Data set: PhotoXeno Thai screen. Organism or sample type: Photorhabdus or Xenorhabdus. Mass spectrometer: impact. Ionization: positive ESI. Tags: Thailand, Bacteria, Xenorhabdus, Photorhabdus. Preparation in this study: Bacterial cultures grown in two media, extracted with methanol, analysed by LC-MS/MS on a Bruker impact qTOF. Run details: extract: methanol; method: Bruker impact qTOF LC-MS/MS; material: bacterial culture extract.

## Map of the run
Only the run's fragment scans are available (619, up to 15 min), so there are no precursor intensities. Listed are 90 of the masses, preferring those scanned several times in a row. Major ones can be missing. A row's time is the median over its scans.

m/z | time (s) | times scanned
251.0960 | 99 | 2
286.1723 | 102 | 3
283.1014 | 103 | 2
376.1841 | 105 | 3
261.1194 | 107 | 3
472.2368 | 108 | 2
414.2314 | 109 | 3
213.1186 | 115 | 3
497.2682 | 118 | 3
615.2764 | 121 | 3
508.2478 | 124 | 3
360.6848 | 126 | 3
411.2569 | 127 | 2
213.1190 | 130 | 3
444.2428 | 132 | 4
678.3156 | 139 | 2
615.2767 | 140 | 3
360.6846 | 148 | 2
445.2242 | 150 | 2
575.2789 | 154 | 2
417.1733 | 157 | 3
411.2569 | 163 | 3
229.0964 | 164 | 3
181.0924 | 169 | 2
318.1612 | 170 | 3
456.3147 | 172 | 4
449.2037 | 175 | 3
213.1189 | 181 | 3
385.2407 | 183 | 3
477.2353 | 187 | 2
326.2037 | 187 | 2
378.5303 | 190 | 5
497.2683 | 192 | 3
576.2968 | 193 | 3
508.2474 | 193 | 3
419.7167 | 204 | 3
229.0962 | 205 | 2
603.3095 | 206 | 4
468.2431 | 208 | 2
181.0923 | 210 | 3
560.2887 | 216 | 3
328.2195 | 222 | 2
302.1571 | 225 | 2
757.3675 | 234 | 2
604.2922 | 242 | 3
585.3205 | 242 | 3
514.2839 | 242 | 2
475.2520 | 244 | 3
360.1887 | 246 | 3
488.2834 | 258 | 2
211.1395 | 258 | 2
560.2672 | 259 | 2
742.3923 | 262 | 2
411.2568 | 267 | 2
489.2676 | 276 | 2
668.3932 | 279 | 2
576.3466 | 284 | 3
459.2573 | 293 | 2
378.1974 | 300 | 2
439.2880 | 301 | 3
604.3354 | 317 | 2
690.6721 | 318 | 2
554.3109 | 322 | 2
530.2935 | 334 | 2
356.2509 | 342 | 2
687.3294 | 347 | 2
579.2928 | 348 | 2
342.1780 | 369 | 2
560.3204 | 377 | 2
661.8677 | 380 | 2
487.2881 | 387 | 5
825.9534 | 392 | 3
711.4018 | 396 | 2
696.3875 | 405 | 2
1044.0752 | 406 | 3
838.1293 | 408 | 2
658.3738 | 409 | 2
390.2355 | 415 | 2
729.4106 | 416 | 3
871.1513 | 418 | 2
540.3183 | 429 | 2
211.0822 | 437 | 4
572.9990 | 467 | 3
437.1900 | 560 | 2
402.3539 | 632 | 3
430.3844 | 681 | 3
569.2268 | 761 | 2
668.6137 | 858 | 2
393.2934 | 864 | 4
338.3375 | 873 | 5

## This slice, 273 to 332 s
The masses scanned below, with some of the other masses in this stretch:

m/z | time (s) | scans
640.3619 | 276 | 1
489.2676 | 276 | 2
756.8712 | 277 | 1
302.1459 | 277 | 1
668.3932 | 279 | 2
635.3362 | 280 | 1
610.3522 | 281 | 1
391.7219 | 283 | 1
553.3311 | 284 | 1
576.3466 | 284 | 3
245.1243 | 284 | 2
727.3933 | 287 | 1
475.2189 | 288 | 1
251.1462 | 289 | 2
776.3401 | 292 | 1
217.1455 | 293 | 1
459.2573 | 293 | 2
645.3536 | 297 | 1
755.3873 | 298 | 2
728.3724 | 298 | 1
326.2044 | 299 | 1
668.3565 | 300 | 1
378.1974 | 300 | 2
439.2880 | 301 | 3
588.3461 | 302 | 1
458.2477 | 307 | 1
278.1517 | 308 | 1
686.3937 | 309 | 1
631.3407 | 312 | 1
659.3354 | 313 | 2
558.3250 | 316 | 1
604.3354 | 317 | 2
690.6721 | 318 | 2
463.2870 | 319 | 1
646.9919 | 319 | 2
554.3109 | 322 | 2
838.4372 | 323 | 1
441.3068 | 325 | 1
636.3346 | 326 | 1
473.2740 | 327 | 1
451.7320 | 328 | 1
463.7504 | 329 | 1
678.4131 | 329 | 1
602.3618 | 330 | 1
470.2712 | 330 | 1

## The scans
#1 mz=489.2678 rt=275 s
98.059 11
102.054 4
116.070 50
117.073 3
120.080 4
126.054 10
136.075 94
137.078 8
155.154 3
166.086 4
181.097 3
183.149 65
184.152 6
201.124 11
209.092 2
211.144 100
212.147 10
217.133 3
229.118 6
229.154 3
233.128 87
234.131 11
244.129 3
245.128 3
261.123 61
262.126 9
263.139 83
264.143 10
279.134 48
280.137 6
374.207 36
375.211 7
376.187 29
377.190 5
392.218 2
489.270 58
Tentatively CC(C)CC(N)C(=O)N1CCCC1C(=O)NC(Cc1ccc(O)cc1)C(=O)N1CCCC1C(=O)O or a related isomer (C25H36N4O6, [M+H]+). Class: Polypeptides.
Peaks: 98.059 C5H8NO+ | 102.054 C4H8NO2+ | 116.070 C5H10NO2+ | 126.054 C6H8NO2+ | 136.075 C8H10NO+ | 166.086 C9H12NO2+ | 201.124 C9H17N2O3+ | 211.144 C11H19N2O2+ | 374.207 C20H28N3O4+ loss of C5H9NO2 | 489.270 C25H37N4O6+ (precursor)
Chance of each structure for C25H36N4O6 [M+H]+: 34% CC(C)CC(N)C(=O)N1CCCC1C(=O)NC(Cc1ccc(O)cc1)C(=O)N1CCCC1C(=O)O | 6% CCC(C)C(N)C(=O)N1CCCC1C(=O)NC(Cc1ccc(O)cc1)C(=O)N1CCCC1C(=O)O (in silico) | 60% not listed

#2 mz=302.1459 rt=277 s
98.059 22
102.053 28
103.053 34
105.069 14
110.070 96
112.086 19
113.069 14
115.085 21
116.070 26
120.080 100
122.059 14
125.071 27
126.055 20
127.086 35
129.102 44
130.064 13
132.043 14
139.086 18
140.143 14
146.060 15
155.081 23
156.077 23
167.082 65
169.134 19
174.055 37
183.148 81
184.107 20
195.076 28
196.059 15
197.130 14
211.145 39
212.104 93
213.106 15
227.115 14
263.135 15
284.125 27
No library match. No confident formula. Neutral losses: C2H5NO2 to 227.115. By mass alone: 140.143 C9H18N+, 116.070 C5H10NO2+, 115.085 C5H11N2O+, 102.053 C4H8NO2+.

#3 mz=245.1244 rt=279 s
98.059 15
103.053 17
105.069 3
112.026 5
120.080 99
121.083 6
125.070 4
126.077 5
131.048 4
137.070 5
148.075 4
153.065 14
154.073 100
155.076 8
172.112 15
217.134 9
[M+H]+ of C14H16N2O2; probably cyclo(L-Phe-D-Pro), O=C1NC(Cc2ccccc2)C(=O)N2CCCC12 or a near isomer. Class: Carboxylic acids and derivatives.
Peaks: 98.059 C5H8NO+ loss of C9H9NO | 103.053 C8H7+ loss of C6H10N2O2 | 125.070 C6H9N2O+ loss of C8H8O | 131.048 C9H7O+ loss of C5H10N2O | 137.070 C7H9N2O+ loss of C7H8O | 148.075 C9H10NO+ loss of C5H7NO | 153.065 C7H9N2O2+ loss of C7H8 | 172.112 C12H14N+ loss of C2H3NO2 | 217.134 C13H17N2O+ loss of CO

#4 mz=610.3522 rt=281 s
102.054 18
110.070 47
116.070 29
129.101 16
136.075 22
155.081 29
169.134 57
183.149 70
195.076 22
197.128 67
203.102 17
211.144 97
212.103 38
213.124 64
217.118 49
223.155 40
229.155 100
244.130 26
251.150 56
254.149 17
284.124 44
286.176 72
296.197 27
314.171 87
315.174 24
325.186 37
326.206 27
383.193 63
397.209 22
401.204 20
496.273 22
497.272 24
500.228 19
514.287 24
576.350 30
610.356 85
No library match. No confident formula. By mass alone: 116.070 C5H10NO2+, 102.054 C4H8NO2+.

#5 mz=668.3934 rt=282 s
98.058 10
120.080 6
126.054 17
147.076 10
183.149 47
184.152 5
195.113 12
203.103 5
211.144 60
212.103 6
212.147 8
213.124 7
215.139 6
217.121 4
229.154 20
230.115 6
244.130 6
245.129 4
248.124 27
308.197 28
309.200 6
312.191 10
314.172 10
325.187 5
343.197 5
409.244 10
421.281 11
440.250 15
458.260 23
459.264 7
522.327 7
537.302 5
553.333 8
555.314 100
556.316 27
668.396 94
Tentatively CCC(C)C(N)C(=O)N1CCCC1C(=O)N1CCCC1C(=O)NC(CC(C)C)C(=O)NC(C(=O)NC(CCC(N)=O)C(=O)O)C(C)O or a related isomer (C31H53N7O9, [M+H]+). Class: Polypeptides.
Peaks: 98.058 C5H8NO+ | 126.054 C6H8NO2+ | 147.076 C5H11N2O3+ | 195.113 C10H15N2O2+ | 211.144 C11H19N2O2+ | 212.103 C9H14N3O3+ | 215.139 C10H19N2O3+ | 440.250 C20H34N5O6+ | 668.396 C31H54N7O9+ (precursor)
Chance of each structure for C31H53N7O9 [M+H]+: 37% CCC(C)C(N)C(=O)N1CCCC1C(=O)N1CCCC1C(=O)NC(CC(C)C)C(=O)NC(C(=O)NC(CCC(N)=O)C(=O)O)C(C)O | 3% CCC(C)C(N)C(=O)N1CCCC1C(=O)N1CCCC1C(=O)NC(C(=O)NC(C(=O)NC(CCC(N)=O)C(=O)O)C(C)O)C(C)CC (in silico) | 60% not listed

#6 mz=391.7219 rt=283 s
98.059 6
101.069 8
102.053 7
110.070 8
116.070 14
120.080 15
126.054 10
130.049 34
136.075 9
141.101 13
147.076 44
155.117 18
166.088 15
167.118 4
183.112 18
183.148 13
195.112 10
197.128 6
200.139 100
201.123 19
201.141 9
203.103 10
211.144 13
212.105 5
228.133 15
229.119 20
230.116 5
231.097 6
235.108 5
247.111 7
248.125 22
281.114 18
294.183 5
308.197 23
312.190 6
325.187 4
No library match. No confident formula. By mass alone: 116.070 C5H10NO2+, 102.053 C4H8NO2+, 101.069 C4H9N2O+.

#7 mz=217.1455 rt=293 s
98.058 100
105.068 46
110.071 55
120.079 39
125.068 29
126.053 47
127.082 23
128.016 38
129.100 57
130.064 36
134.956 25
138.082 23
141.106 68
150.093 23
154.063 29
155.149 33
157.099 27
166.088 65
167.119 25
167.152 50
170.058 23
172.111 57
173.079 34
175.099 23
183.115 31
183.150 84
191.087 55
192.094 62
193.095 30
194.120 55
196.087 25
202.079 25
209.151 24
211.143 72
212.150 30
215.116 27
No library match. No confident formula. Neutral losses: C3H6 to 175.099.

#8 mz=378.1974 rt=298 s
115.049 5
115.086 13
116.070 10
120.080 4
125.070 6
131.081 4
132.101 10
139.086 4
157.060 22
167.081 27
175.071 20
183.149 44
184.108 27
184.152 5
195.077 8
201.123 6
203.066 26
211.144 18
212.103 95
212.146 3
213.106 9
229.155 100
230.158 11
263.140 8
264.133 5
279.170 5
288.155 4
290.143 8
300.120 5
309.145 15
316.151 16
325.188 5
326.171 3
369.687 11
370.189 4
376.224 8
Probably not a sample metabolite as such: magnesium adduct ion, MgC18H30N2O5+.

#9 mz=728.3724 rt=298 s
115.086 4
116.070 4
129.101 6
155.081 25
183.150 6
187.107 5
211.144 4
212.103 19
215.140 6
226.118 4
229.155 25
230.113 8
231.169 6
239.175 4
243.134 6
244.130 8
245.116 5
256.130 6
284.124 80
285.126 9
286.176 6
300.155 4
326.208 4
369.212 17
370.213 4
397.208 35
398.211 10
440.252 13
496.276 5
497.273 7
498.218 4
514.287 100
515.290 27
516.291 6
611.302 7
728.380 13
Best ion formula, uncertain: C32H54N7O12+.
Peaks: 116.070 C5H10NO2+ | 155.081 C7H11N2O2+ | 187.107 C8H15N2O3+ | 212.103 C9H14N3O3+ | 226.118 C10H16N3O3+ | 231.169 C11H23N2O3+

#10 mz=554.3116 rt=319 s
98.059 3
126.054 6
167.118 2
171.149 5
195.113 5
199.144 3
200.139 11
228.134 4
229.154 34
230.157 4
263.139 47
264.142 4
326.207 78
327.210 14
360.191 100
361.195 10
Likely formula C26H43N5O8 ([M+H]+, ion C26H44N5O8+). A better scan would help confirm this.
Peaks: 126.054 C6H8NO2+ | 171.149 C9H19N2O+ | 195.113 C10H15N2O2+ | 200.139 C9H18N3O2+
Chance of each structure for C26H43N5O8 [M+H]+: 7% CCC(C)C(NC(=O)C1CCCN1C(=O)C1CCCN1C(=O)C(NC(=O)C(N)CC(=O)O)C(C)CC)C(=O)O (in silico) | 3% CCC(C)C(NC(=O)C(N)CC(=O)O)C(=O)N1CCCC1C(=O)N1CCCC1C(=O)NC(CC(C)C)C(=O)O (in silico) | 90% not listed

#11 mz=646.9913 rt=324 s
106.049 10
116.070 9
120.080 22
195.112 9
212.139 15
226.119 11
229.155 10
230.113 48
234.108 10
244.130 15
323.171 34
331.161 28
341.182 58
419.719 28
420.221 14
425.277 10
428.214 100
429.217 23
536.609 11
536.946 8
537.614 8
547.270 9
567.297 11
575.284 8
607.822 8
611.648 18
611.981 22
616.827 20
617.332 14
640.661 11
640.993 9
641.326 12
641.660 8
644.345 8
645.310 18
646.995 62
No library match. No confident formula. By mass alone: 116.070 C5H10NO2+, 106.049 C3H8NO3+.

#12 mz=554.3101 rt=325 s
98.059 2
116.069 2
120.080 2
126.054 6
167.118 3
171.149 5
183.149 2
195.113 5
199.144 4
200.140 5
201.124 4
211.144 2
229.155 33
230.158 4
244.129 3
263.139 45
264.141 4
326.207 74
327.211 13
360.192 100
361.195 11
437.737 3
Likely formula C26H43N5O8 ([M+H]+, ion C26H44N5O8+). Class: Polypeptides. A better scan would help confirm this.
Peaks: 126.054 C6H8NO2+ | 171.149 C9H19N2O+ | 195.113 C10H15N2O2+
Chance of each structure for C26H43N5O8 [M+H]+: 7% CCC(C)C(NC(=O)C1CCCN1C(=O)C1CCCN1C(=O)C(NC(=O)C(N)CC(=O)O)C(C)CC)C(=O)O (in silico) | 3% CCC(C)C(NC(=O)C(N)CC(=O)O)C(=O)N1CCCC1C(=O)N1CCCC1C(=O)NC(CC(C)C)C(=O)O (in silico) | 90% not listed

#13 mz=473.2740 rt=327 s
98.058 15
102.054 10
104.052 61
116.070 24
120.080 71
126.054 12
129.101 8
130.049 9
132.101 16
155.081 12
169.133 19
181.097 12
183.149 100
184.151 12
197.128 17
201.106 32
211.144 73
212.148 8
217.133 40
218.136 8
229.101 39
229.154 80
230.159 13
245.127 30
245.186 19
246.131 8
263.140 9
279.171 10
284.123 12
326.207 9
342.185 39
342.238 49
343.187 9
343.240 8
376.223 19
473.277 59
Likely formula C25H36N4O5 ([M+H]+, ion C25H37N4O5+). Class: Polypeptides. A better scan would help confirm this.
Peaks: 102.054 C4H8NO2+ | 116.070 C5H10NO2+ | 126.054 C6H8NO2+ | 130.049 C5H8NO3+ | 132.101 C6H14NO2+ | 155.081 C7H11N2O2+ | 169.133 C9H17N2O+ | 181.097 C9H13N2O2+ | 211.144 C11H19N2O2+ | 217.133 C13H17N2O+ | 229.101 C18H13+ | 245.127 C14H17N2O2+ | 245.186 C12H25N2O3+ | 284.123 C12H18N3O5+ loss of C13H19N | 342.185 C24H24NO+ | 376.223 C20H30N3O4+ loss of C5H7NO | 473.277 C25H37N4O5+ (precursor)
Chance of each structure for C25H36N4O5 [M+H]+: 17% CCC(C)C(NC(=O)C1CCCN1C(=O)C(Cc1ccccc1)NC(=O)C1CCCN1)C(=O)O (in silico) | 3% CC(C)CC(NC(=O)C1CCCN1C(=O)C(Cc1ccccc1)NC(=O)C1CCCN1)C(=O)O (in silico) | 80% not listed

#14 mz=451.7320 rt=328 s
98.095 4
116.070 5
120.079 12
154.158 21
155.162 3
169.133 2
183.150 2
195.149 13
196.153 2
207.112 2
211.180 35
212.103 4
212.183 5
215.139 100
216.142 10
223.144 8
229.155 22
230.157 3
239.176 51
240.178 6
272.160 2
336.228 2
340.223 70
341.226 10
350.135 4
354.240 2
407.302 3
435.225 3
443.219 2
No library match. No confident formula. By mass alone: 154.158 C10H20N+, 116.070 C5H10NO2+.

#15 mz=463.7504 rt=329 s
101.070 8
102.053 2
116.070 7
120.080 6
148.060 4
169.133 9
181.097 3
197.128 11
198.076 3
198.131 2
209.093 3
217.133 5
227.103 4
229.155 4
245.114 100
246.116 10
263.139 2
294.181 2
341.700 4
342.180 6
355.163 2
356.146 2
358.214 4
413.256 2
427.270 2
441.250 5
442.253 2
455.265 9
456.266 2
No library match. No confident formula. By mass alone: 116.070 C5H10NO2+, 101.070 C4H9N2O+.

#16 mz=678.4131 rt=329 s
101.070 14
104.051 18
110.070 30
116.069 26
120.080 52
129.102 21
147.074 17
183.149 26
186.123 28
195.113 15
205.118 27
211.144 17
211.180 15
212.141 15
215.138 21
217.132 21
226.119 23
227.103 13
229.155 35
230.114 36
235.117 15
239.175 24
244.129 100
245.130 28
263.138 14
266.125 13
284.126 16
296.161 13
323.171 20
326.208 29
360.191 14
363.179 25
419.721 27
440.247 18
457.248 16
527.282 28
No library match. No confident formula. By mass alone: 147.074 C5H11N2O3+, 116.069 C5H10NO2+, 101.070 C4H9N2O+.

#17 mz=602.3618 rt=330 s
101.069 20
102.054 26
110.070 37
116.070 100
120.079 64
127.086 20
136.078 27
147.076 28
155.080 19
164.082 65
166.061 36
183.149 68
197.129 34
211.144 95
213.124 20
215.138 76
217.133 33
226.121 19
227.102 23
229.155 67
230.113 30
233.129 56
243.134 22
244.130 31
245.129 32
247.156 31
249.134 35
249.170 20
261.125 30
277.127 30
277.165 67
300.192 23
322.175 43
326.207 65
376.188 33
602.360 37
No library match. No confident formula. By mass alone: 116.070 C5H10NO2+, 102.054 C4H8NO2+, 101.069 C4H9N2O+.

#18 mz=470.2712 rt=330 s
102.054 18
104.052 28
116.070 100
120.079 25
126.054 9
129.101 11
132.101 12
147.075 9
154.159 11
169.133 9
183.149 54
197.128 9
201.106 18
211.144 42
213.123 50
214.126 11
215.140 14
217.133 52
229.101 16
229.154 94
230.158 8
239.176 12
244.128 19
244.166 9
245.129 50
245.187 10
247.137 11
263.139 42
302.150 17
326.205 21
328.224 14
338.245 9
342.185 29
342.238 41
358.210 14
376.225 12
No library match. No confident formula. By mass alone: 154.159 C10H20N+, 116.070 C5H10NO2+, 102.054 C4H8NO2+.

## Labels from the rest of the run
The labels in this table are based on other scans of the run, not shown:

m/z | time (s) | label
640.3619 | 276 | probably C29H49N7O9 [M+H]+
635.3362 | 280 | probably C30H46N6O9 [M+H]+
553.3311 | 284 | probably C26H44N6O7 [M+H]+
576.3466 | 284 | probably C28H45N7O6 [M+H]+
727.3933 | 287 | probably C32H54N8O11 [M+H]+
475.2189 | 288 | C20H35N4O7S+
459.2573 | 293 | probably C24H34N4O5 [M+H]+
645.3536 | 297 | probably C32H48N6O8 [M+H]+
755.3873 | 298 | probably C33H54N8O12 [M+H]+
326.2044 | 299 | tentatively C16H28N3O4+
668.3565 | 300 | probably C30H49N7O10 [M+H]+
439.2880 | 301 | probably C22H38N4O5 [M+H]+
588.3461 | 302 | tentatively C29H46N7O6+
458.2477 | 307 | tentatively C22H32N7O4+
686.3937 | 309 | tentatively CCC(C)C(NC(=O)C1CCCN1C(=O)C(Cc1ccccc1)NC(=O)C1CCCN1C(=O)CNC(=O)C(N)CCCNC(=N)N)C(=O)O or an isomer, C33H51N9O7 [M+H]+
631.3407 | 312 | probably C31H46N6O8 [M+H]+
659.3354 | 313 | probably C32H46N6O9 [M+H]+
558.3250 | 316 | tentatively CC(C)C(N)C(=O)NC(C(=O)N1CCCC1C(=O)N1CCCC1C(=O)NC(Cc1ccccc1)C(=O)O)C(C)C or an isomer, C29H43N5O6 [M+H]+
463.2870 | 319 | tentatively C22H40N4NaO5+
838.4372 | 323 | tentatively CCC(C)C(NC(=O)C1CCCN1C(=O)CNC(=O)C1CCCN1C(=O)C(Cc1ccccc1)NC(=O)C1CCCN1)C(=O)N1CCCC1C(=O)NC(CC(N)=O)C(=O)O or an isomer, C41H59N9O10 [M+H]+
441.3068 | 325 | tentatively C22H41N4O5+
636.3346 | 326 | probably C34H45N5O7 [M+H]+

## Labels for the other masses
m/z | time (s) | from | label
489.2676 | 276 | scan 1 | tentatively CC(C)CC(N)C(=O)N1CCCC1C(=O)NC(Cc1ccc(O)cc1)C(=O)N1CCCC1C(=O)O or an isomer, C25H36N4O6 [M+H]+
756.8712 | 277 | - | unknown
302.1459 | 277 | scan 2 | unknown
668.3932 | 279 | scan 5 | tentatively CCC(C)C(N)C(=O)N1CCCC1C(=O)N1CCCC1C(=O)NC(CC(C)C)C(=O)NC(C(=O)NC(CCC(N)=O)C(=O)O)C(C)O or an isomer, C31H53N7O9 [M+H]+
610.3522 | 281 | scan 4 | unknown
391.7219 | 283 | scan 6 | unknown
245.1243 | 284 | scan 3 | likely cyclo(L-Phe-D-Pro) or an isomer, C14H16N2O2 [M+H]+
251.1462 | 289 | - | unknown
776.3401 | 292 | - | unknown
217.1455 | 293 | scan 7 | unknown
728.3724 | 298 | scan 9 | tentatively C32H54N7O12+
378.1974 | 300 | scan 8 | probably a magnesium adduct ion
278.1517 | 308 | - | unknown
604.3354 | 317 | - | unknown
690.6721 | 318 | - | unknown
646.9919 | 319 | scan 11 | unknown
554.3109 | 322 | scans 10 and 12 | probably C26H43N5O8 [M+H]+
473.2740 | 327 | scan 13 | probably C25H36N4O5 [M+H]+
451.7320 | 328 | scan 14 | unknown
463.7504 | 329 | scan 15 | unknown
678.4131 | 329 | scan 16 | unknown
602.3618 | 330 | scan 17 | unknown
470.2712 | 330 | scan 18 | unknown